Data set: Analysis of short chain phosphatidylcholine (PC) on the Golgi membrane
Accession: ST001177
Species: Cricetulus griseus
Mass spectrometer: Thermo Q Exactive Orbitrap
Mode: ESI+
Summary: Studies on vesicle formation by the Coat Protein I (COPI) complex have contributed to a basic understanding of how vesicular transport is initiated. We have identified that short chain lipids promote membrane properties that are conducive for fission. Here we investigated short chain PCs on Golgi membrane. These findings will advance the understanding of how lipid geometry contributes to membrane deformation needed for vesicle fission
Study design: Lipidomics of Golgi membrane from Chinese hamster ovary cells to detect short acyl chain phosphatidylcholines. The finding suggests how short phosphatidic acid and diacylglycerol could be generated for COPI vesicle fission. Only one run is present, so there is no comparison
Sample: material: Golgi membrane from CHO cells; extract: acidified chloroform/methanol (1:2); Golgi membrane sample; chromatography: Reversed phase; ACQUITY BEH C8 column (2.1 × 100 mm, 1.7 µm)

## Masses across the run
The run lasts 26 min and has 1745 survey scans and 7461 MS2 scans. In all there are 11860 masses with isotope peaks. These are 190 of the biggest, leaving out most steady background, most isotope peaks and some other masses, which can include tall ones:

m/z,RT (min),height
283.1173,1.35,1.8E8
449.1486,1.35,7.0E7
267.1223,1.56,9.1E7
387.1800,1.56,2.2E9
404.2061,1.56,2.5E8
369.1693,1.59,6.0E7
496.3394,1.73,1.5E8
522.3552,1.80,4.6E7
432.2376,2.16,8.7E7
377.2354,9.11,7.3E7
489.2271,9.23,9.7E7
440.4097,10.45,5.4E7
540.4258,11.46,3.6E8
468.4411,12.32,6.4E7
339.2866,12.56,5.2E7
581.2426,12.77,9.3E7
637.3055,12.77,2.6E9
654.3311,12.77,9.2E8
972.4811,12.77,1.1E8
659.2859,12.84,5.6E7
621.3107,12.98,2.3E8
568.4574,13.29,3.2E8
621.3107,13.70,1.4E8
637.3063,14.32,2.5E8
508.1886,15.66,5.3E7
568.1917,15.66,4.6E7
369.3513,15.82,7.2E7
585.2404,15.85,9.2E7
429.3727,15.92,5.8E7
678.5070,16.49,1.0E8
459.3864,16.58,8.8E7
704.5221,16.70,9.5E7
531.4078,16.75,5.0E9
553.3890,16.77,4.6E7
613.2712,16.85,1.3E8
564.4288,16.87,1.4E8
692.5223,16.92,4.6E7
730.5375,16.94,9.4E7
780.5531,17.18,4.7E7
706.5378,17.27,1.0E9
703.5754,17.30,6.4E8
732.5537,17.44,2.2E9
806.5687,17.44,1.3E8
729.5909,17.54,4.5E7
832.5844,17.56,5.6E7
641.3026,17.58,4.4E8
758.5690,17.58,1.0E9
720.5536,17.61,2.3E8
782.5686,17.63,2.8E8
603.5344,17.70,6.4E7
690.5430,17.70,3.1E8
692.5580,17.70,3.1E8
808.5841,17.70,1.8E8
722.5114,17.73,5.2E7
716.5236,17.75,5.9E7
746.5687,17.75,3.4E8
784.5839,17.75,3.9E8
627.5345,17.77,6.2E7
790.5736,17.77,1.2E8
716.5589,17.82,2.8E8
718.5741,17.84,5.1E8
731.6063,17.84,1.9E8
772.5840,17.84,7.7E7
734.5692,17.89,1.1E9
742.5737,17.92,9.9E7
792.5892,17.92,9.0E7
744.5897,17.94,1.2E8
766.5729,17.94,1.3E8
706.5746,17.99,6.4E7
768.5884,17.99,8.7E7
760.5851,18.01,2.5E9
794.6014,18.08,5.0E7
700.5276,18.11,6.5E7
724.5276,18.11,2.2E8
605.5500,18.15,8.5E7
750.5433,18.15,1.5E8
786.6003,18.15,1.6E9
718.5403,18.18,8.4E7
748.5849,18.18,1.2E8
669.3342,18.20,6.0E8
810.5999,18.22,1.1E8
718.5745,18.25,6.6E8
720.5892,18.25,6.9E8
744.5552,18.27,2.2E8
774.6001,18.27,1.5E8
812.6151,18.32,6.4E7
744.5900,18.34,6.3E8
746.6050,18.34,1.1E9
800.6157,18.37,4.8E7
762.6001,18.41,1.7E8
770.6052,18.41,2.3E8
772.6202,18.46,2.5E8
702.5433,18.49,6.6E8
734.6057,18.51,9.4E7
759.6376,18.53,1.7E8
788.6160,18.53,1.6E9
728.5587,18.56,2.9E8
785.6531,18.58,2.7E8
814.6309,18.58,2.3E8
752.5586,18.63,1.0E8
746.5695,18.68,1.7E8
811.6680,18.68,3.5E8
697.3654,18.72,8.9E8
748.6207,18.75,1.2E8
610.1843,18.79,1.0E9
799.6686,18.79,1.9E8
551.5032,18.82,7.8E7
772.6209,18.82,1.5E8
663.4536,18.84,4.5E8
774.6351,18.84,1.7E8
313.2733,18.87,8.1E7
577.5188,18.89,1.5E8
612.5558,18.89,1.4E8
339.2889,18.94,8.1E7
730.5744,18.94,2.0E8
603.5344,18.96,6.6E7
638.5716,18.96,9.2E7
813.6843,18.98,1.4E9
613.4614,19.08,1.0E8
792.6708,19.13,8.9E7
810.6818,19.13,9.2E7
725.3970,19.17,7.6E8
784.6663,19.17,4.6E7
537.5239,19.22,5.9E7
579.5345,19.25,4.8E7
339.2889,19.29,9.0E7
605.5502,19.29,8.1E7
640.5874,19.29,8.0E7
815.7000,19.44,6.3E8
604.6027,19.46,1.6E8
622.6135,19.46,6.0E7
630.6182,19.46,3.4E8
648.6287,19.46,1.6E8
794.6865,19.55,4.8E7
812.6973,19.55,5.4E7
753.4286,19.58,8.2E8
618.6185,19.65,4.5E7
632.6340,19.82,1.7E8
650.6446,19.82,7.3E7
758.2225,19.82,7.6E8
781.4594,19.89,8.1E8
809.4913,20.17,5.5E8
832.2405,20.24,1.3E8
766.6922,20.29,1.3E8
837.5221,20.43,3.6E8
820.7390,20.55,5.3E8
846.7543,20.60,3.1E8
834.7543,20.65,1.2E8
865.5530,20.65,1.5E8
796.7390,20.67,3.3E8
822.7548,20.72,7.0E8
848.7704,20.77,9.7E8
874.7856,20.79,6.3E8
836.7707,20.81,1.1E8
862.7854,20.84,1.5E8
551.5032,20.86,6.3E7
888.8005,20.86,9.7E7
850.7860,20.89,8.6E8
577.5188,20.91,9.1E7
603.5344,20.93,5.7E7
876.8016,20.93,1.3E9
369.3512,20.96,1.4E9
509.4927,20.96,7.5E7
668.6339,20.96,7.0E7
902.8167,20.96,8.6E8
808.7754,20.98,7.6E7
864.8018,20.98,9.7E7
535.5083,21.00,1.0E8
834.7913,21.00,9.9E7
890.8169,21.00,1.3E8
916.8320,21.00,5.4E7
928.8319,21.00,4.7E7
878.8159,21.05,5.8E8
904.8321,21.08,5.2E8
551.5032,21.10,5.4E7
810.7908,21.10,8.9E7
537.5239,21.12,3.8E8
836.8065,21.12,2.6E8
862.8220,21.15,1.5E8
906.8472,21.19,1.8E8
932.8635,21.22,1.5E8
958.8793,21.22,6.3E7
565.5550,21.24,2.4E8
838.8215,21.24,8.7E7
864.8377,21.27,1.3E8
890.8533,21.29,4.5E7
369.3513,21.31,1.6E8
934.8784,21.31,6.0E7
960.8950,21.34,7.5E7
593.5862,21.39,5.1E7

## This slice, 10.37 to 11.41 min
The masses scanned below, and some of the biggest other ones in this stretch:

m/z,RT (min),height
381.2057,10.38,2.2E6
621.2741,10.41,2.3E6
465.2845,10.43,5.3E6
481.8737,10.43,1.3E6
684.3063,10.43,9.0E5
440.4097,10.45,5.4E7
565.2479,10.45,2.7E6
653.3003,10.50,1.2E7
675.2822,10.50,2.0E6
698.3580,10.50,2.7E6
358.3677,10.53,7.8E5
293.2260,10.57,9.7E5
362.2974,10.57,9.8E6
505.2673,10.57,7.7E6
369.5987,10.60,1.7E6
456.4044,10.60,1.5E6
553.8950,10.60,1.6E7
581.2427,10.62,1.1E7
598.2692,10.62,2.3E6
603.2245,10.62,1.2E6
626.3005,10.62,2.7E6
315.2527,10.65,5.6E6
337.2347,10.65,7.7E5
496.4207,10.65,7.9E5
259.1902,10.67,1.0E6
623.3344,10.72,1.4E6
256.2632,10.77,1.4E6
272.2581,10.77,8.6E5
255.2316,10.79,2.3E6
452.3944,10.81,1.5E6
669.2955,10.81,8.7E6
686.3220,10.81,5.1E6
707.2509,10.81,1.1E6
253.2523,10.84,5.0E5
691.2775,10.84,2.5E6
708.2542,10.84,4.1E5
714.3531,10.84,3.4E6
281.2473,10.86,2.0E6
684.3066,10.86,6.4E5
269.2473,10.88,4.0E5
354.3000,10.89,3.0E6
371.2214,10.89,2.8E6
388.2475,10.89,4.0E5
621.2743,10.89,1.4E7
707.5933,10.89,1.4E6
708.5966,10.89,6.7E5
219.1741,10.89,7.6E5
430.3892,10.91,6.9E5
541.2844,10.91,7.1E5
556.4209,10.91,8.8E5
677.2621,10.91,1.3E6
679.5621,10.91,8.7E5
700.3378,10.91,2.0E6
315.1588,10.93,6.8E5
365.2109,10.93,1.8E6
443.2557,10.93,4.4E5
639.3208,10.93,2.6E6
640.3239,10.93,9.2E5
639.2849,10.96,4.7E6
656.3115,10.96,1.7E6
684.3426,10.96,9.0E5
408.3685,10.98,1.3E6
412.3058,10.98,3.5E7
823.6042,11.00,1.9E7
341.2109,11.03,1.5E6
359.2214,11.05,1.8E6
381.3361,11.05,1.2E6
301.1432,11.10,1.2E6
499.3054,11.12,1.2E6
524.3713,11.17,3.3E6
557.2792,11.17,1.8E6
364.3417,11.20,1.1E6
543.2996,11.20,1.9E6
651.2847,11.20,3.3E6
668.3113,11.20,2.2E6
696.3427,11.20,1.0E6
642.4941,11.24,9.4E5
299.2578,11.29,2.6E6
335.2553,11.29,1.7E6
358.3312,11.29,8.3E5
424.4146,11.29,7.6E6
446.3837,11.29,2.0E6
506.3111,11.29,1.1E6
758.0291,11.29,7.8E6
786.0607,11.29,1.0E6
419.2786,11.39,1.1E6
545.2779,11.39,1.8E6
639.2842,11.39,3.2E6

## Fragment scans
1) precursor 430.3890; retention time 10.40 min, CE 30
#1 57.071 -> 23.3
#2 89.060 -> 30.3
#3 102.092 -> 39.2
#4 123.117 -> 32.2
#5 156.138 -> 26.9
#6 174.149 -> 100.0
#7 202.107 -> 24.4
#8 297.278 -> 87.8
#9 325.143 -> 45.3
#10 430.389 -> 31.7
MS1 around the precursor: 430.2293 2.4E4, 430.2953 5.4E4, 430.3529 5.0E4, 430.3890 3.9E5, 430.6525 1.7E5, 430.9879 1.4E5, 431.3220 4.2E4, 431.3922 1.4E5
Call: Likely formula C25H51NO4 ([M+H]+, ion C25H52NO4+). Likely class: Fatty Acyls. This scan alone may not settle the call. The spectrum may be mixed.
Structure candidates for C25H51NO4 [M+H]+, most likely first: CCCCCCCCCCCCCCCC(=O)OC(C)CN(CC(C)O)CC(C)O (in silico) (0.17); none of these (0.83)
Fragment ions: 57.071 = C4H9+; 102.092 = C5H12NO+; 156.138 = C9H18NO+; 174.149 = C9H20NO2+; 430.389 = C25H52NO4+ precursor

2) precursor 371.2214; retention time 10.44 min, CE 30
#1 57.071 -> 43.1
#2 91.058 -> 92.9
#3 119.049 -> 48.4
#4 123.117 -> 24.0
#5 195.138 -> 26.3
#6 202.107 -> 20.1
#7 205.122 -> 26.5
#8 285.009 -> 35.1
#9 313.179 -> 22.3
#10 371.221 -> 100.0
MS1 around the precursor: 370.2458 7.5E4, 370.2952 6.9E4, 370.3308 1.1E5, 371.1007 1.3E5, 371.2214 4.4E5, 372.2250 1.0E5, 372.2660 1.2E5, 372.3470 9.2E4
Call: Best ion formula, uncertain: C23H31O4+.
Fragment ions: 57.071 = C4H9+; 119.049 = C8H7O+; 195.138 = C12H19O2+ loss of C11H12O2; 205.122 = C13H17O2+ loss of C10H14O2; 313.179 = C20H25O3+ loss of C3H6O; 371.221 = C23H31O4+ precursor

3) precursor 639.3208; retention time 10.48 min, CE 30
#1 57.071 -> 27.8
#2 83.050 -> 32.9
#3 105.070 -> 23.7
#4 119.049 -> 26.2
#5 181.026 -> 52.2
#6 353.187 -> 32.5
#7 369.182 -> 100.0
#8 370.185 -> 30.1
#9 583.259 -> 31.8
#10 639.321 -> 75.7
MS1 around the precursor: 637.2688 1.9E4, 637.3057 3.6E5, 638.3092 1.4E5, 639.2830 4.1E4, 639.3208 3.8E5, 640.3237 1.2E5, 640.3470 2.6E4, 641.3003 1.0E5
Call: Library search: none. Formula: undetermined. Losses from the precursor: C4H8 to 583.259. By mass alone: 105.070 C8H9+, 83.050 C5H7O+.

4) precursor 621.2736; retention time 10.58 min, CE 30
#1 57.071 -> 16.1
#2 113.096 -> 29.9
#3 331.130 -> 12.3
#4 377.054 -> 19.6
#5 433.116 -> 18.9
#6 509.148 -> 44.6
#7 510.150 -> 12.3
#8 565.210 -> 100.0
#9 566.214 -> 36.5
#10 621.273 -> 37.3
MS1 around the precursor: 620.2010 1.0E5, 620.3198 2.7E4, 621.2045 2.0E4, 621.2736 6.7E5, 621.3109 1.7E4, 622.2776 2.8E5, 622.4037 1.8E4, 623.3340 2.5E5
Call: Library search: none. Formula: undetermined. By mass alone: 113.096 C7H13O+.

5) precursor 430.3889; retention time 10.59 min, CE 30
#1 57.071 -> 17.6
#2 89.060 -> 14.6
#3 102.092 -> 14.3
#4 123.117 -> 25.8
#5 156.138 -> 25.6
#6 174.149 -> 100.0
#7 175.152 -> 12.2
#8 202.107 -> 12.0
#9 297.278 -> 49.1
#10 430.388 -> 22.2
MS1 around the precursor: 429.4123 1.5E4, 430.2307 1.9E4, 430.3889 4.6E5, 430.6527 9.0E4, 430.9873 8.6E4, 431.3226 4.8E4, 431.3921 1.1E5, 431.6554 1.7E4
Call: Likely formula C25H51NO4 ([M+H]+, ion C25H52NO4+). Likely class: Fatty Acyls.
Structure candidates for C25H51NO4 [M+H]+, most likely first: CCCCCCCCCCCCCCCC(=O)OC(C)CN(CC(C)O)CC(C)O (in silico) (0.19); none of these (0.81)
Fragment ions: 57.071 = C4H9+; 102.092 = C5H12NO+; 156.138 = C9H18NO+; 174.149 = C9H20NO2+; 430.388 = C25H52NO4+ precursor

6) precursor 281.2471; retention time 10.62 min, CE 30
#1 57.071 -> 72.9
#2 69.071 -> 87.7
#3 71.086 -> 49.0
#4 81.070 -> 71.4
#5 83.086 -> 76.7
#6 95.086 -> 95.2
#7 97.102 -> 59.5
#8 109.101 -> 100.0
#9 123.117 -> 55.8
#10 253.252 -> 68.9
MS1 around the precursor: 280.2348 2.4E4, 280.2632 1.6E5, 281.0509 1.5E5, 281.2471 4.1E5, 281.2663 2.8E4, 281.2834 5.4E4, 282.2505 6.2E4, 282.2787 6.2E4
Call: Composition C18H33O2+; not identified further.
Fragment ions: 57.071 = C4H9+; 69.071 = C5H9+; 71.086 = C5H11+; 81.070 = C6H9+; 83.086 = C6H11+ loss of C12H22O2; 95.086 = C7H11+ loss of C11H22O2; 97.102 = C7H13+ loss of C11H20O2; 109.101 = C8H13+ loss of C10H20O2

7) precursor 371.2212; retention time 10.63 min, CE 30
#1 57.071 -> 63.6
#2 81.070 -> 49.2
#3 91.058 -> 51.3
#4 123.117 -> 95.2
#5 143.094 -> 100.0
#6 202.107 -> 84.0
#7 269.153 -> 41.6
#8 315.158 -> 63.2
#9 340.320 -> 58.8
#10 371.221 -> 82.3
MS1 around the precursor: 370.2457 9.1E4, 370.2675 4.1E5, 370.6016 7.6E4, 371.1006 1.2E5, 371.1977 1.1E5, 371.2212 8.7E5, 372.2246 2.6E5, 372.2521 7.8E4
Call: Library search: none. Formula: undetermined. Losses from the precursor: C4H8 to 315.158. By mass alone: 81.070 C6H9+.

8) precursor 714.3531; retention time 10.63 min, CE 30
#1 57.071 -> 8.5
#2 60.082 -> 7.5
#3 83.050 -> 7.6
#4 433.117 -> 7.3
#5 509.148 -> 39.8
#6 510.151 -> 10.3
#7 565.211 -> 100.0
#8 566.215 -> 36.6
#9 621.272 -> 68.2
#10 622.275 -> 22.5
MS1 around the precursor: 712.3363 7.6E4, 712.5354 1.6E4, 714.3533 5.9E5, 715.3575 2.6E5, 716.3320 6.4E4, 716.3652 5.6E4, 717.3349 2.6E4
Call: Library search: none. Formula: undetermined. By mass alone: 83.050 C5H7O+, 60.082 C3H10N+.

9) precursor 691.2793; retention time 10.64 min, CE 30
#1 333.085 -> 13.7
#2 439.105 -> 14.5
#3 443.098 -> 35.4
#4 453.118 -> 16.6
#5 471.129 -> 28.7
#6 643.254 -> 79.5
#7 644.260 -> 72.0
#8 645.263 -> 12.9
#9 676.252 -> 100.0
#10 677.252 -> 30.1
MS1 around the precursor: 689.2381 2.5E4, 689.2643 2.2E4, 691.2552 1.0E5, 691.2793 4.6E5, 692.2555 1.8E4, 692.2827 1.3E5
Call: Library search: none. Formula: undetermined.

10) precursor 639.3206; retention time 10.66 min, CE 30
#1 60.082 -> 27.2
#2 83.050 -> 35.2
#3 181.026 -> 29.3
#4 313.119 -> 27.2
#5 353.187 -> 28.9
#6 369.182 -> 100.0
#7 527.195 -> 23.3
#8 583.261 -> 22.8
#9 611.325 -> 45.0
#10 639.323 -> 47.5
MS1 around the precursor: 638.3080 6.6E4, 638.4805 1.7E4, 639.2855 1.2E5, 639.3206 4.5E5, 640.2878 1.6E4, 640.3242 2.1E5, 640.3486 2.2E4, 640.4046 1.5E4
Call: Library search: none. Formula: undetermined. Losses from the precursor: CO to 611.325, C4H8 to 583.261. By mass alone: 83.050 C5H7O+.

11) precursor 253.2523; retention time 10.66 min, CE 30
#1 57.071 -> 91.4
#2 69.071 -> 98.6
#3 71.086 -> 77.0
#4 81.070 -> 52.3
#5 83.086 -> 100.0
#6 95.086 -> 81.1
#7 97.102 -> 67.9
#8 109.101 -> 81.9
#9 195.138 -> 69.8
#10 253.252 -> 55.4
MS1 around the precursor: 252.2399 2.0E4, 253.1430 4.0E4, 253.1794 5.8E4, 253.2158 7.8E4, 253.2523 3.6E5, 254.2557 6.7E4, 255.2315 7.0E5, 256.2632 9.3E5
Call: Composition C17H33O+; not identified further.
Fragment ions: 57.071 = C4H9+ loss of C13H24O; 69.071 = C5H9+ loss of C12H24O; 71.086 = C5H11+ loss of C12H22O; 81.070 = C6H9+ loss of C11H24O; 83.086 = C6H11+ loss of C11H22O; 95.086 = C7H11+ loss of C10H22O; 97.102 = C7H13+ loss of C10H20O; 109.101 = C8H13+ loss of C9H20O; 253.252 = C17H33O+ precursor

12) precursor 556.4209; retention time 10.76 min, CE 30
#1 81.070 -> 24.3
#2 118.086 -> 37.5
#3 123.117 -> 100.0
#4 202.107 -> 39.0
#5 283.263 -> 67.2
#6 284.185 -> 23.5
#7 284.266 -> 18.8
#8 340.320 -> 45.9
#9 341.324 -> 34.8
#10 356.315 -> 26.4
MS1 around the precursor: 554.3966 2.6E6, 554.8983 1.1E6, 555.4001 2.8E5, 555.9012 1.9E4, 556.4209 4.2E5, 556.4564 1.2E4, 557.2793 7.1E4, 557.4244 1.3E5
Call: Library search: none. Formula: undetermined. By mass alone: 118.086 C5H12NO2+, 81.070 C6H9+.

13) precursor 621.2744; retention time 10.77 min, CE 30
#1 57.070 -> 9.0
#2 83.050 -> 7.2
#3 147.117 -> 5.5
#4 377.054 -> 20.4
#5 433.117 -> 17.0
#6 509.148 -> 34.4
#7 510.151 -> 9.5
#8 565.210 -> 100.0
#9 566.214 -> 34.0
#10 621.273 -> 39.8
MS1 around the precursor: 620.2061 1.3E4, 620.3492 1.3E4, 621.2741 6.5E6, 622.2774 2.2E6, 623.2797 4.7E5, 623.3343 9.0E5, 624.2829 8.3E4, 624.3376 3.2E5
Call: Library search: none. Formula: undetermined. By mass alone: 147.117 C11H15+, 83.050 C5H7O+, 57.070 C4H9+.

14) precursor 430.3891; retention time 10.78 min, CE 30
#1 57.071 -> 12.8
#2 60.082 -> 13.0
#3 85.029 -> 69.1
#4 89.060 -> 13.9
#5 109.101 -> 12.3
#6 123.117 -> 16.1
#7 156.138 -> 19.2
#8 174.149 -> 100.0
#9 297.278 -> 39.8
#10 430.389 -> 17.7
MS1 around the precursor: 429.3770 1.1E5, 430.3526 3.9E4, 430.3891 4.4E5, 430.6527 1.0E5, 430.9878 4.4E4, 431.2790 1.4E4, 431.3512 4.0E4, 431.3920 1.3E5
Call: Best ion formula, uncertain: C25H52NO4+.
Fragment ions: 57.071 = C4H9+; 60.082 = C3H10N+; 85.029 = C4H5O2+; 109.101 = C8H13+; 156.138 = C9H18NO+; 174.149 = C9H20NO2+; 297.278 = C19H37O2+ loss of C6H15NO2; 430.389 = C25H52NO4+ precursor

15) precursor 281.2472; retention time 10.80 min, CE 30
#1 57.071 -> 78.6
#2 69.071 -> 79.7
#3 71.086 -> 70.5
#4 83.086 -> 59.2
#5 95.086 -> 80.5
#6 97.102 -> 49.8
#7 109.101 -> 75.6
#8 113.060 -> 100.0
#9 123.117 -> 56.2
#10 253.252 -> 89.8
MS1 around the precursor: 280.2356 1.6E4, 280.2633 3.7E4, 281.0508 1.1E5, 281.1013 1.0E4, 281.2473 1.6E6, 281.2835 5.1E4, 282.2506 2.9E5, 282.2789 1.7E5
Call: Composition C18H33O2+; not identified further.
Fragment ions: 57.071 = C4H9+; 69.071 = C5H9+; 71.086 = C5H11+; 83.086 = C6H11+ loss of C12H22O2; 95.086 = C7H11+ loss of C11H22O2; 97.102 = C7H13+ loss of C11H20O2; 109.101 = C8H13+ loss of C10H20O2; 113.060 = C6H9O2+ loss of C12H24

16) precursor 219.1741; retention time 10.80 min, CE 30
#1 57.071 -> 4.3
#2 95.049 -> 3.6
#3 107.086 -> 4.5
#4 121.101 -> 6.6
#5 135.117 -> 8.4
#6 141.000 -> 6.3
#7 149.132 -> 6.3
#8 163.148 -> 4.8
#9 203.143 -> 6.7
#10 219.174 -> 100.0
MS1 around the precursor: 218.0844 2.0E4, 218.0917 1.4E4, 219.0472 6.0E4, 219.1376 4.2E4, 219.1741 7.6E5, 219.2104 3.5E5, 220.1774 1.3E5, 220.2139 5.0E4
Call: Composition C15H23O+; not identified further. May be an in-source fragment.
Fragment ions: 57.071 = C4H9+ loss of C11H14O; 95.049 = C6H7O+ loss of C9H16; 107.086 = C8H11+ loss of C7H12O; 121.101 = C9H13+ loss of C6H10O; 135.117 = C10H15+ loss of C5H8O; 149.132 = C11H17+ loss of C4H6O; 163.148 = C12H19+ loss of C3H4O; 203.143 = C14H19O+ loss of CH4; 219.174 = C15H23O+ precursor

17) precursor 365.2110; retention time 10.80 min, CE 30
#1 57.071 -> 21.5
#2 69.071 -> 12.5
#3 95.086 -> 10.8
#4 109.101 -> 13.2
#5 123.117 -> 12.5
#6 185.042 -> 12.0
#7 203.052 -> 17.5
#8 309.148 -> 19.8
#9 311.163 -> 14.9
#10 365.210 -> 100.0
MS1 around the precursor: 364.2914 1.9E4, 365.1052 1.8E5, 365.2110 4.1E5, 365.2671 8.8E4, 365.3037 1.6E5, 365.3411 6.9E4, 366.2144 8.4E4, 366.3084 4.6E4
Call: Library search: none. Formula: undetermined. By mass alone: 109.101 C8H13+, 95.086 C7H11+, 69.071 C5H9+. The spectrum may be mixed.

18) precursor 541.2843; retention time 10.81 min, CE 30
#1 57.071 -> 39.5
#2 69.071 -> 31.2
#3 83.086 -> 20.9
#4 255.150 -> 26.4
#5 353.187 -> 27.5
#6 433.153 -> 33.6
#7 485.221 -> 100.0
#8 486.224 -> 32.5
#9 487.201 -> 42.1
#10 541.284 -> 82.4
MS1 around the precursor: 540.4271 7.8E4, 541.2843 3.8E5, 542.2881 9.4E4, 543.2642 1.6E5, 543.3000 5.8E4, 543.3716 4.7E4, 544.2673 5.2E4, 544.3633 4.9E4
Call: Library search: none. Formula: undetermined. By mass alone: 83.086 C6H11+, 69.071 C5H9+.

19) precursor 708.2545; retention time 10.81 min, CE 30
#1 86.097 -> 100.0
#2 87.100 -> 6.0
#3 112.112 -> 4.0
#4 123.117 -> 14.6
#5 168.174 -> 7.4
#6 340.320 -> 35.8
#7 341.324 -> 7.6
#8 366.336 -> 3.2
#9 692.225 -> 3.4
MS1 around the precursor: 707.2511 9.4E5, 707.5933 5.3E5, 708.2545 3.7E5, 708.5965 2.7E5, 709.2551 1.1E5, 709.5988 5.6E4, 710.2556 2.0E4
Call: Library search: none. Formula: undetermined. By mass alone: 168.174 C11H22N+, 86.097 C5H12N+. The spectrum may be mixed.

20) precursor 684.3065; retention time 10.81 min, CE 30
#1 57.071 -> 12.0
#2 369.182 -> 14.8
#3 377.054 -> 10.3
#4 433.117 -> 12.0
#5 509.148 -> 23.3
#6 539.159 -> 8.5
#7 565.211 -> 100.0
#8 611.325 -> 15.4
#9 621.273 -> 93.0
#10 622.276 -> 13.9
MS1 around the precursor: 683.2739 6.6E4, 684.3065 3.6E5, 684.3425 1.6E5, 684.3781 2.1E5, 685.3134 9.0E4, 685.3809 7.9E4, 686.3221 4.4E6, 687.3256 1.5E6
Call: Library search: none. Ranked ion formulas (unconfirmed): C37H45F3N3O4S+ 0.18. The spectrum may be mixed.

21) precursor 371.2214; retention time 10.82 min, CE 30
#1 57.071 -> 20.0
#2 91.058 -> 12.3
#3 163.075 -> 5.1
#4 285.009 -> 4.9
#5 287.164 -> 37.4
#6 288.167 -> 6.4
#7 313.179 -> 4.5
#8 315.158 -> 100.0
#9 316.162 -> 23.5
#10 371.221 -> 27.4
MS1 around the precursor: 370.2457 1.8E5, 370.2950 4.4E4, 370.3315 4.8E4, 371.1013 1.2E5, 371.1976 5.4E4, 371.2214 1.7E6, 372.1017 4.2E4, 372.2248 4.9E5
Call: Best ion formula, uncertain: C23H31O4+.

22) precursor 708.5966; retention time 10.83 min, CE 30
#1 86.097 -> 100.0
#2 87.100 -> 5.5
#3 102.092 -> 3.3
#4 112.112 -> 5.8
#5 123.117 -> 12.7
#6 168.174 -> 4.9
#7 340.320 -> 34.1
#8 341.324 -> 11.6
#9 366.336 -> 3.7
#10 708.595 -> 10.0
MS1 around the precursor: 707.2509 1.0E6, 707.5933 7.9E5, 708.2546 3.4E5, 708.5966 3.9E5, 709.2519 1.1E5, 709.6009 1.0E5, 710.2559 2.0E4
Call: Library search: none. Ranked ion formulas (unconfirmed): C39H82NO9+ 0.20. By mass alone: 112.112 C7H14N+, 86.097 C5H12N+. The spectrum may be mixed.

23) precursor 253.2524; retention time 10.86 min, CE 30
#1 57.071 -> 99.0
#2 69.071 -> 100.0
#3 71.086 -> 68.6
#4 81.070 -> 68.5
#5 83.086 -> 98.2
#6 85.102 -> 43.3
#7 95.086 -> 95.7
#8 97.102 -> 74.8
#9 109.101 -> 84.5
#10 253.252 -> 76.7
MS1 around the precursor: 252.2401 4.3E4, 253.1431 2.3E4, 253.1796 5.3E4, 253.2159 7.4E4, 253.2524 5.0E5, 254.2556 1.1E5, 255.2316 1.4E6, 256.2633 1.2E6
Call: Composition C17H33O+; not identified further.
Fragment ions: 57.071 = C4H9+ loss of C13H24O; 69.071 = C5H9+ loss of C12H24O; 71.086 = C5H11+ loss of C12H22O; 81.070 = C6H9+ loss of C11H24O; 83.086 = C6H11+ loss of C11H22O; 85.102 = C6H13+ loss of C11H20O; 95.086 = C7H11+ loss of C10H22O; 97.102 = C7H13+ loss of C10H20O; 109.101 = C8H13+ loss of C9H20O; 253.252 = C17H33O+ precursor

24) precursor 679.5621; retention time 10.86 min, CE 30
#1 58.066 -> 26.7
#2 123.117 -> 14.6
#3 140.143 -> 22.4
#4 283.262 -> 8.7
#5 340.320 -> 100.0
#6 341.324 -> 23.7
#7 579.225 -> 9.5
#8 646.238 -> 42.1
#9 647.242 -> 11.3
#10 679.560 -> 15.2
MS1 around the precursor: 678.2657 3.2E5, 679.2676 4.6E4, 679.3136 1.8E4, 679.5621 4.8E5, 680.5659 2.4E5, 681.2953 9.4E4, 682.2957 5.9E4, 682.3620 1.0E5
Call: Best ion formula, uncertain: C40H75N2O6+.
Fragment ions: 58.066 = C3H8N+; 140.143 = C9H18N+; 340.320 = C21H42NO2+; 679.560 = C40H75N2O6+ precursor

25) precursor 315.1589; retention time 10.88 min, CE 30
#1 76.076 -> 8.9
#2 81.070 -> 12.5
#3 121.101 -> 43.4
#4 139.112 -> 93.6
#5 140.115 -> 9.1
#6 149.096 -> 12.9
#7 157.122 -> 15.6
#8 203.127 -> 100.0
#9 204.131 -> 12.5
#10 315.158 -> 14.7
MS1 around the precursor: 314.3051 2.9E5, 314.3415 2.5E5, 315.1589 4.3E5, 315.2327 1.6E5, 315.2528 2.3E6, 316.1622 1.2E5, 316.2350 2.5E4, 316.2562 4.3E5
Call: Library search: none. Ranked ion formulas (unconfirmed): C19H23O4+ 0.86. Assuming C19H23O4+: fragment formulas: 157.122 C9H17O2+, 149.096 C10H13O+, 139.112 C9H15O+, 121.101 C9H13+, 81.070 C6H9+. The spectrum may be mixed.

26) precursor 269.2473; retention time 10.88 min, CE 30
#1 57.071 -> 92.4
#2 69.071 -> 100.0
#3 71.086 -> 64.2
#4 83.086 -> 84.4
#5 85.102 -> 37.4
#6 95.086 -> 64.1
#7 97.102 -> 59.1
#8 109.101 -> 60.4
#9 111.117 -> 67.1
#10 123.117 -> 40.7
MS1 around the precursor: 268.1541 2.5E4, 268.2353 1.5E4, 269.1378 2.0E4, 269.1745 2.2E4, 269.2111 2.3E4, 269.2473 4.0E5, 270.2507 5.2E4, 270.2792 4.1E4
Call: Composition C17H33O2+; not identified further.
Structure candidates, most likely first: [(Z)-pentadec-11-enyl] acetate, CCCC=CCCCCCCCCCCOC(C)=O as [M+H]+ (0.09); CCCCCCCCCCCCCC(O)COC(C)=O as [M+H-H2O]+ (in silico) (0.04); none of these (0.87)
Fragment ions: 57.071 = C4H9+; 69.071 = C5H9+; 71.086 = C5H11+ loss of C12H22O2; 83.086 = C6H11+ loss of C11H22O2; 85.102 = C6H13+ loss of C11H20O2; 95.086 = C7H11+ loss of C10H22O2; 97.102 = C7H13+ loss of C10H20O2; 109.101 = C8H13+ loss of C9H20O2; 111.117 = C8H15+ loss of C9H18O2

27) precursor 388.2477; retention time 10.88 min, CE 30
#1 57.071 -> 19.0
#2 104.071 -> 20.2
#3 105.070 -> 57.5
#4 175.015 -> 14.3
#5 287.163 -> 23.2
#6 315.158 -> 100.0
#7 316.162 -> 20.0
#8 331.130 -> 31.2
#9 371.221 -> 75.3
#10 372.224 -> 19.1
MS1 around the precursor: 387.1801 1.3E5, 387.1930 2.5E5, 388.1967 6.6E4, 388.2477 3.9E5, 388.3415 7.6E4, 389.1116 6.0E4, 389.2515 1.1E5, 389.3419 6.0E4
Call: Best ion formula, uncertain: C23H34NO4+.

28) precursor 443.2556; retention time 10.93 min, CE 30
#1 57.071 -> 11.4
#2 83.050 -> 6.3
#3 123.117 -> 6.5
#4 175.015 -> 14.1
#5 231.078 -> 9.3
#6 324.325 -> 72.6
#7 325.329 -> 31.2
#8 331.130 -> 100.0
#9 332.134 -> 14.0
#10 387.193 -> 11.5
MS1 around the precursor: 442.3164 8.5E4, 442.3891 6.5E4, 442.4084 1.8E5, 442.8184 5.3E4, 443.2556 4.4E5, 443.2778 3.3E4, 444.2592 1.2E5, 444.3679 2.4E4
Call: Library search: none. Formula: undetermined. By mass alone: 83.050 C5H7O+.

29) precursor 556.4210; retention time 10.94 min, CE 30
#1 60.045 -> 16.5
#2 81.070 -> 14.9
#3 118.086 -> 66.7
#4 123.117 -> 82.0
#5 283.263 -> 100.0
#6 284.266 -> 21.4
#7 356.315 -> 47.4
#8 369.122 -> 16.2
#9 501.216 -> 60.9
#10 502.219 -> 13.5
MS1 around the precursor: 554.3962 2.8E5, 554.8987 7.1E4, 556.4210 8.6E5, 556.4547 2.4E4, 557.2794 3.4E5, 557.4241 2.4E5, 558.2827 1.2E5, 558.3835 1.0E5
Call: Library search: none. Ranked ion formulas (unconfirmed): C31H58NO7+ 0.80. Assuming C31H58NO7+: fragments: 356.315 C21H42NO3+, 283.263 C18H35O2+, 118.086 C5H12NO2+, 81.070 C6H9+, 60.045 C2H6NO+.

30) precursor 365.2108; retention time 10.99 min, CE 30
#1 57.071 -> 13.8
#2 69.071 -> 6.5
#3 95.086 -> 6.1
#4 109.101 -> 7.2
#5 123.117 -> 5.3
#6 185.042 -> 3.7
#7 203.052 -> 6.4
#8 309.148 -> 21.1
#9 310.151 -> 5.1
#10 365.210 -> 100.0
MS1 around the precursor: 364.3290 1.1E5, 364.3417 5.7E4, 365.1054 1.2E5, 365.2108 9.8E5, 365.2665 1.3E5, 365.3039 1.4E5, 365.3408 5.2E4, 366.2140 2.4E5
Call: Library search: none. Formula: undetermined. Losses from the precursor: C4H8 to 309.148. By mass alone: 109.101 C8H13+, 95.086 C7H11+, 69.071 C5H9+.

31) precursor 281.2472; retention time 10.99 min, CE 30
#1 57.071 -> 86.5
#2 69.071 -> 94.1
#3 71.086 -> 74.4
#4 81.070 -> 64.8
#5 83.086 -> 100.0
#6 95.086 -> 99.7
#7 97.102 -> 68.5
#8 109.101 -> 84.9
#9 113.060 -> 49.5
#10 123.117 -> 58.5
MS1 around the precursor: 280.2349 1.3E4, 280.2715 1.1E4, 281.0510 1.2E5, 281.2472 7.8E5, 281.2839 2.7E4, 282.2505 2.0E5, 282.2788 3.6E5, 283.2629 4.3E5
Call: Composition C18H33O2+; not identified further. Likely class: Fatty Acyls.
Fragment ions: 57.071 = C4H9+; 69.071 = C5H9+; 71.086 = C5H11+; 81.070 = C6H9+; 83.086 = C6H11+ loss of C12H22O2; 95.086 = C7H11+ loss of C11H22O2; 97.102 = C7H13+ loss of C11H20O2; 109.101 = C8H13+ loss of C10H20O2; 113.060 = C6H9O2+ loss of C12H24

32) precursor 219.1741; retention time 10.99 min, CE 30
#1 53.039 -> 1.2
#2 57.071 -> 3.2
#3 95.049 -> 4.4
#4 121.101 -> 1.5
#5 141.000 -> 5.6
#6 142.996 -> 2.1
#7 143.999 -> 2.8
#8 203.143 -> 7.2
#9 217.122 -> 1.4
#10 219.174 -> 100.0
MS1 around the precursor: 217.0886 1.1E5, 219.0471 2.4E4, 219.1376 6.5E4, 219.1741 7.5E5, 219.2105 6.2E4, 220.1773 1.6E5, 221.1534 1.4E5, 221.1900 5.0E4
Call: Best ion formula, uncertain: C15H23O+.
Fragment ions: 53.039 = C4H5+ loss of C11H18O; 57.071 = C4H9+ loss of C11H14O; 95.049 = C6H7O+ loss of C9H16; 121.101 = C9H13+ loss of C6H10O; 203.143 = C14H19O+ loss of CH4; 219.174 = C15H23O+ precursor

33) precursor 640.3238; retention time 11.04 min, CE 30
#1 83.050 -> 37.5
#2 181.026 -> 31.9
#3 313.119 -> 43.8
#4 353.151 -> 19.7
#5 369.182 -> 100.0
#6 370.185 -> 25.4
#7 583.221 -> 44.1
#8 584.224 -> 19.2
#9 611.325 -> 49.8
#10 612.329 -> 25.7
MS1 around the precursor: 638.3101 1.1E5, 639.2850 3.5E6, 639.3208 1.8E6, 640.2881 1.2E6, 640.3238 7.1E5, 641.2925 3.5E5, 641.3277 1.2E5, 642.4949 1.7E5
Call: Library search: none. Formula: undetermined. By mass alone: 83.050 C5H7O+. The spectrum may be mixed.

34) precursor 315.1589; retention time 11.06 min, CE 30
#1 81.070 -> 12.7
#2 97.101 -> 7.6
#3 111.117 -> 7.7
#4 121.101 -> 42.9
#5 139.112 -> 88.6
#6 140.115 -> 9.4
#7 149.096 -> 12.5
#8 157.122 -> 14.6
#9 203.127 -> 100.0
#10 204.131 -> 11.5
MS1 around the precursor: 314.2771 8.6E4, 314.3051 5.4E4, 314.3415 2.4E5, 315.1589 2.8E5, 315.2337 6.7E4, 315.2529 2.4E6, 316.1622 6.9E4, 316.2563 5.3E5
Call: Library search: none. Ranked ion formulas (unconfirmed): C19H23O4+ 0.89. Assuming C19H23O4+: peaks explained: 157.122 C9H17O2+, 149.096 C10H13O+, 139.112 C9H15O+, 121.101 C9H13+, 111.117 C8H15+, 97.101 C7H13+, 81.070 C6H9+. The spectrum may be mixed.

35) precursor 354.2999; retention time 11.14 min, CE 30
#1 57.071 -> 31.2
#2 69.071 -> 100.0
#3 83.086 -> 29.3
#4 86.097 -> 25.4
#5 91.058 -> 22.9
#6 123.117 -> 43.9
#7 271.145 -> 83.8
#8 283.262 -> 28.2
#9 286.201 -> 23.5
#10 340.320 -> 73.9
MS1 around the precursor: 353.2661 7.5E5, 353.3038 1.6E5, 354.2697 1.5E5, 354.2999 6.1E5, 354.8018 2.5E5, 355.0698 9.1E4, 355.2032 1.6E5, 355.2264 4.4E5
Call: Composition C21H40NO3+; not identified further.
Fragment ions: 57.071 = C4H9+; 69.071 = C5H9+; 83.086 = C6H11+

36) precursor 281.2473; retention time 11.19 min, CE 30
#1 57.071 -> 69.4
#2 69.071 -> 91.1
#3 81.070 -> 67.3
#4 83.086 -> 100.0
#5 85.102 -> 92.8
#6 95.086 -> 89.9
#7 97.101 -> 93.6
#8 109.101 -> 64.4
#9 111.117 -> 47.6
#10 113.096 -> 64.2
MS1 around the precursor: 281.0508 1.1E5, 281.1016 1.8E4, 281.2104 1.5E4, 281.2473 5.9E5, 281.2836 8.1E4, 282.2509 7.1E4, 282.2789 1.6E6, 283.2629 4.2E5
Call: Composition C18H33O2+; not identified further.
Fragment ions: 57.071 = C4H9+; 69.071 = C5H9+; 81.070 = C6H9+; 83.086 = C6H11+ loss of C12H22O2; 85.102 = C6H13+ loss of C12H20O2; 95.086 = C7H11+ loss of C11H22O2; 97.101 = C7H13+ loss of C11H20O2; 109.101 = C8H13+ loss of C10H20O2; 111.117 = C8H15+ loss of C10H18O2; 113.096 = C7H13O+ loss of C11H20O

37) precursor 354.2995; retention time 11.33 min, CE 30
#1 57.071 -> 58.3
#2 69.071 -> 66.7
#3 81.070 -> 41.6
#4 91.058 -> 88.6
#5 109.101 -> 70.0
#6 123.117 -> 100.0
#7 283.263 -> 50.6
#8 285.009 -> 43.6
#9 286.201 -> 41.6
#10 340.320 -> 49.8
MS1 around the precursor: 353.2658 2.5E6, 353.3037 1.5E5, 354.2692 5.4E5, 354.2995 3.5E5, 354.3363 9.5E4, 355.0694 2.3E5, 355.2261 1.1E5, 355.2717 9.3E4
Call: Composition C21H40NO3+; not identified further.
Fragment ions: 57.071 = C4H9+; 69.071 = C5H9+; 81.070 = C6H9+; 109.101 = C8H13+; 283.263 = C18H35O2+ loss of C3H5NO

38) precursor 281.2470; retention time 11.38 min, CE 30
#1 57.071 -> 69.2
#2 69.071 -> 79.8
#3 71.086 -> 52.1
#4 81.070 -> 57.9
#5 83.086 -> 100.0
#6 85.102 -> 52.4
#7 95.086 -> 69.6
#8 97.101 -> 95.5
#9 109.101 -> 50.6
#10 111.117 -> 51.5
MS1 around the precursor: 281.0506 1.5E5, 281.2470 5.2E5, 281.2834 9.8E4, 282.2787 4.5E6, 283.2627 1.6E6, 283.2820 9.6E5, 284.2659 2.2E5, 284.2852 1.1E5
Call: Composition C18H33O2+; not identified further.
Fragment ions: 57.071 = C4H9+; 69.071 = C5H9+; 71.086 = C5H11+; 81.070 = C6H9+; 83.086 = C6H11+ loss of C12H22O2; 85.102 = C6H13+ loss of C12H20O2; 95.086 = C7H11+ loss of C11H22O2; 97.101 = C7H13+ loss of C11H20O2; 109.101 = C8H13+ loss of C10H20O2; 111.117 = C8H15+ loss of C10H18O2

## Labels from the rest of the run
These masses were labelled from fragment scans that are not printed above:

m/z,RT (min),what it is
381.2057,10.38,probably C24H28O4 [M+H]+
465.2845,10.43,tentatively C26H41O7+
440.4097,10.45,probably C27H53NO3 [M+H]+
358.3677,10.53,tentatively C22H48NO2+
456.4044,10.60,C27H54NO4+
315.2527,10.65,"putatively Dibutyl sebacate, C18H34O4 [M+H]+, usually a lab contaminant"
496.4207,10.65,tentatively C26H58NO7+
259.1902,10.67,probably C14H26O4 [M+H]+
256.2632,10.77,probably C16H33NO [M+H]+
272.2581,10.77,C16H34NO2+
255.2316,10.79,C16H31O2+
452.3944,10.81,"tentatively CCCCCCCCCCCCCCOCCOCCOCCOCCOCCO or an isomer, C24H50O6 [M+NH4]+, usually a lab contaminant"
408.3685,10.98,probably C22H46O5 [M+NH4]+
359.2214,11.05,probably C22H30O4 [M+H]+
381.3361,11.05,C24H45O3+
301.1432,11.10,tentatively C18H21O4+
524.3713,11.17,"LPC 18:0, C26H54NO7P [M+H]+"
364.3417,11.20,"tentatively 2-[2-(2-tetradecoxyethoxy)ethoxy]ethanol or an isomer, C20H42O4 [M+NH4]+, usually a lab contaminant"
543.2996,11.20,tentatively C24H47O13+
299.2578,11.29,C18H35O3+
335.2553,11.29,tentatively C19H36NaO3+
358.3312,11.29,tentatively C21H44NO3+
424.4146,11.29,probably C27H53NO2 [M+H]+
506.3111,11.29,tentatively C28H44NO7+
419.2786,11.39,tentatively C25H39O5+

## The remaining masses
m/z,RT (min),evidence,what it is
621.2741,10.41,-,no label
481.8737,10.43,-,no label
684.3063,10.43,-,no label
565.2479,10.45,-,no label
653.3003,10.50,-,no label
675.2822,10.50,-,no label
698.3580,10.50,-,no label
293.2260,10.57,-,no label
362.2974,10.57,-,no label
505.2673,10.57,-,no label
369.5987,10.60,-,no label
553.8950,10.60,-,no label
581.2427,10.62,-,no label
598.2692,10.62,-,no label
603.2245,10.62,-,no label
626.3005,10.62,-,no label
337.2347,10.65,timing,"probably [M+Na]+ of the molecule that gives 315.2527 (putatively Dibutyl sebacate), usually a lab contaminant"
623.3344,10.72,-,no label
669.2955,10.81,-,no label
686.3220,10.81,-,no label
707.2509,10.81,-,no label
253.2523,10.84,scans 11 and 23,C17H33O+
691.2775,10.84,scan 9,no label
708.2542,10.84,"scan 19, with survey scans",probably an isotope peak of 707.2509
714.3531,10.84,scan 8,no label
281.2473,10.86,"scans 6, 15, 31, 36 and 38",C18H33O2+
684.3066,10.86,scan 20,no label
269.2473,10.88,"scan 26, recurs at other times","C17H33O2+ (perhaps background, or a peak's tail)"
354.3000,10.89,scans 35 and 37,C21H40NO3+
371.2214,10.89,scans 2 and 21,tentatively C23H31O4+
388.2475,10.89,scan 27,tentatively C23H34NO4+
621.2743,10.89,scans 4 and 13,no label
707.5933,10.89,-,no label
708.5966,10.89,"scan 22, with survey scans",probably an isotope peak of 707.5933
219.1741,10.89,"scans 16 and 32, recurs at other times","C15H23O+ (perhaps background, or a peak's tail)"
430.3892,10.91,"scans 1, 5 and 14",probably C25H51NO4 [M+H]+ (the spectrum may be mixed)
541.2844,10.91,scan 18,no label
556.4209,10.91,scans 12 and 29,no label
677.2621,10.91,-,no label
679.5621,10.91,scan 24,tentatively C40H75N2O6+
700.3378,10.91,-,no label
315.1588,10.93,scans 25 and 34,no label
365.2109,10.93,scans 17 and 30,no label
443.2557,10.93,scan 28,no label
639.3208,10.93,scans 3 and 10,no label
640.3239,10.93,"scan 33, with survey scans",probably an isotope peak of 639.3208
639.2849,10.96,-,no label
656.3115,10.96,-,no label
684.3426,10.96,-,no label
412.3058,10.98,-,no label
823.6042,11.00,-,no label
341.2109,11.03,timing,probably [M+H-H2O]+ of the molecule that gives 359.2214 (C22H30O4)
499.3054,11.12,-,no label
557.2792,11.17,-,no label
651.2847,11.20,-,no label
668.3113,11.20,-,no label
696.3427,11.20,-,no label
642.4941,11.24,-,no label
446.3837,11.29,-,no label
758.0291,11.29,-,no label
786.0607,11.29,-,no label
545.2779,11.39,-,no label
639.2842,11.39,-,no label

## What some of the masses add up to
- At 10.65 min, 2 masses probably come from one molecule, putatively Dibutyl sebacate (C18H34O4), usually a lab contaminant: 315.2527 [M+H]+ and 337.2347 [M+Na]+.
- At 11.05 min, 2 masses probably come from one molecule, C22H30O4: 359.2214 [M+H]+ and 341.2109 [M+H-H2O]+.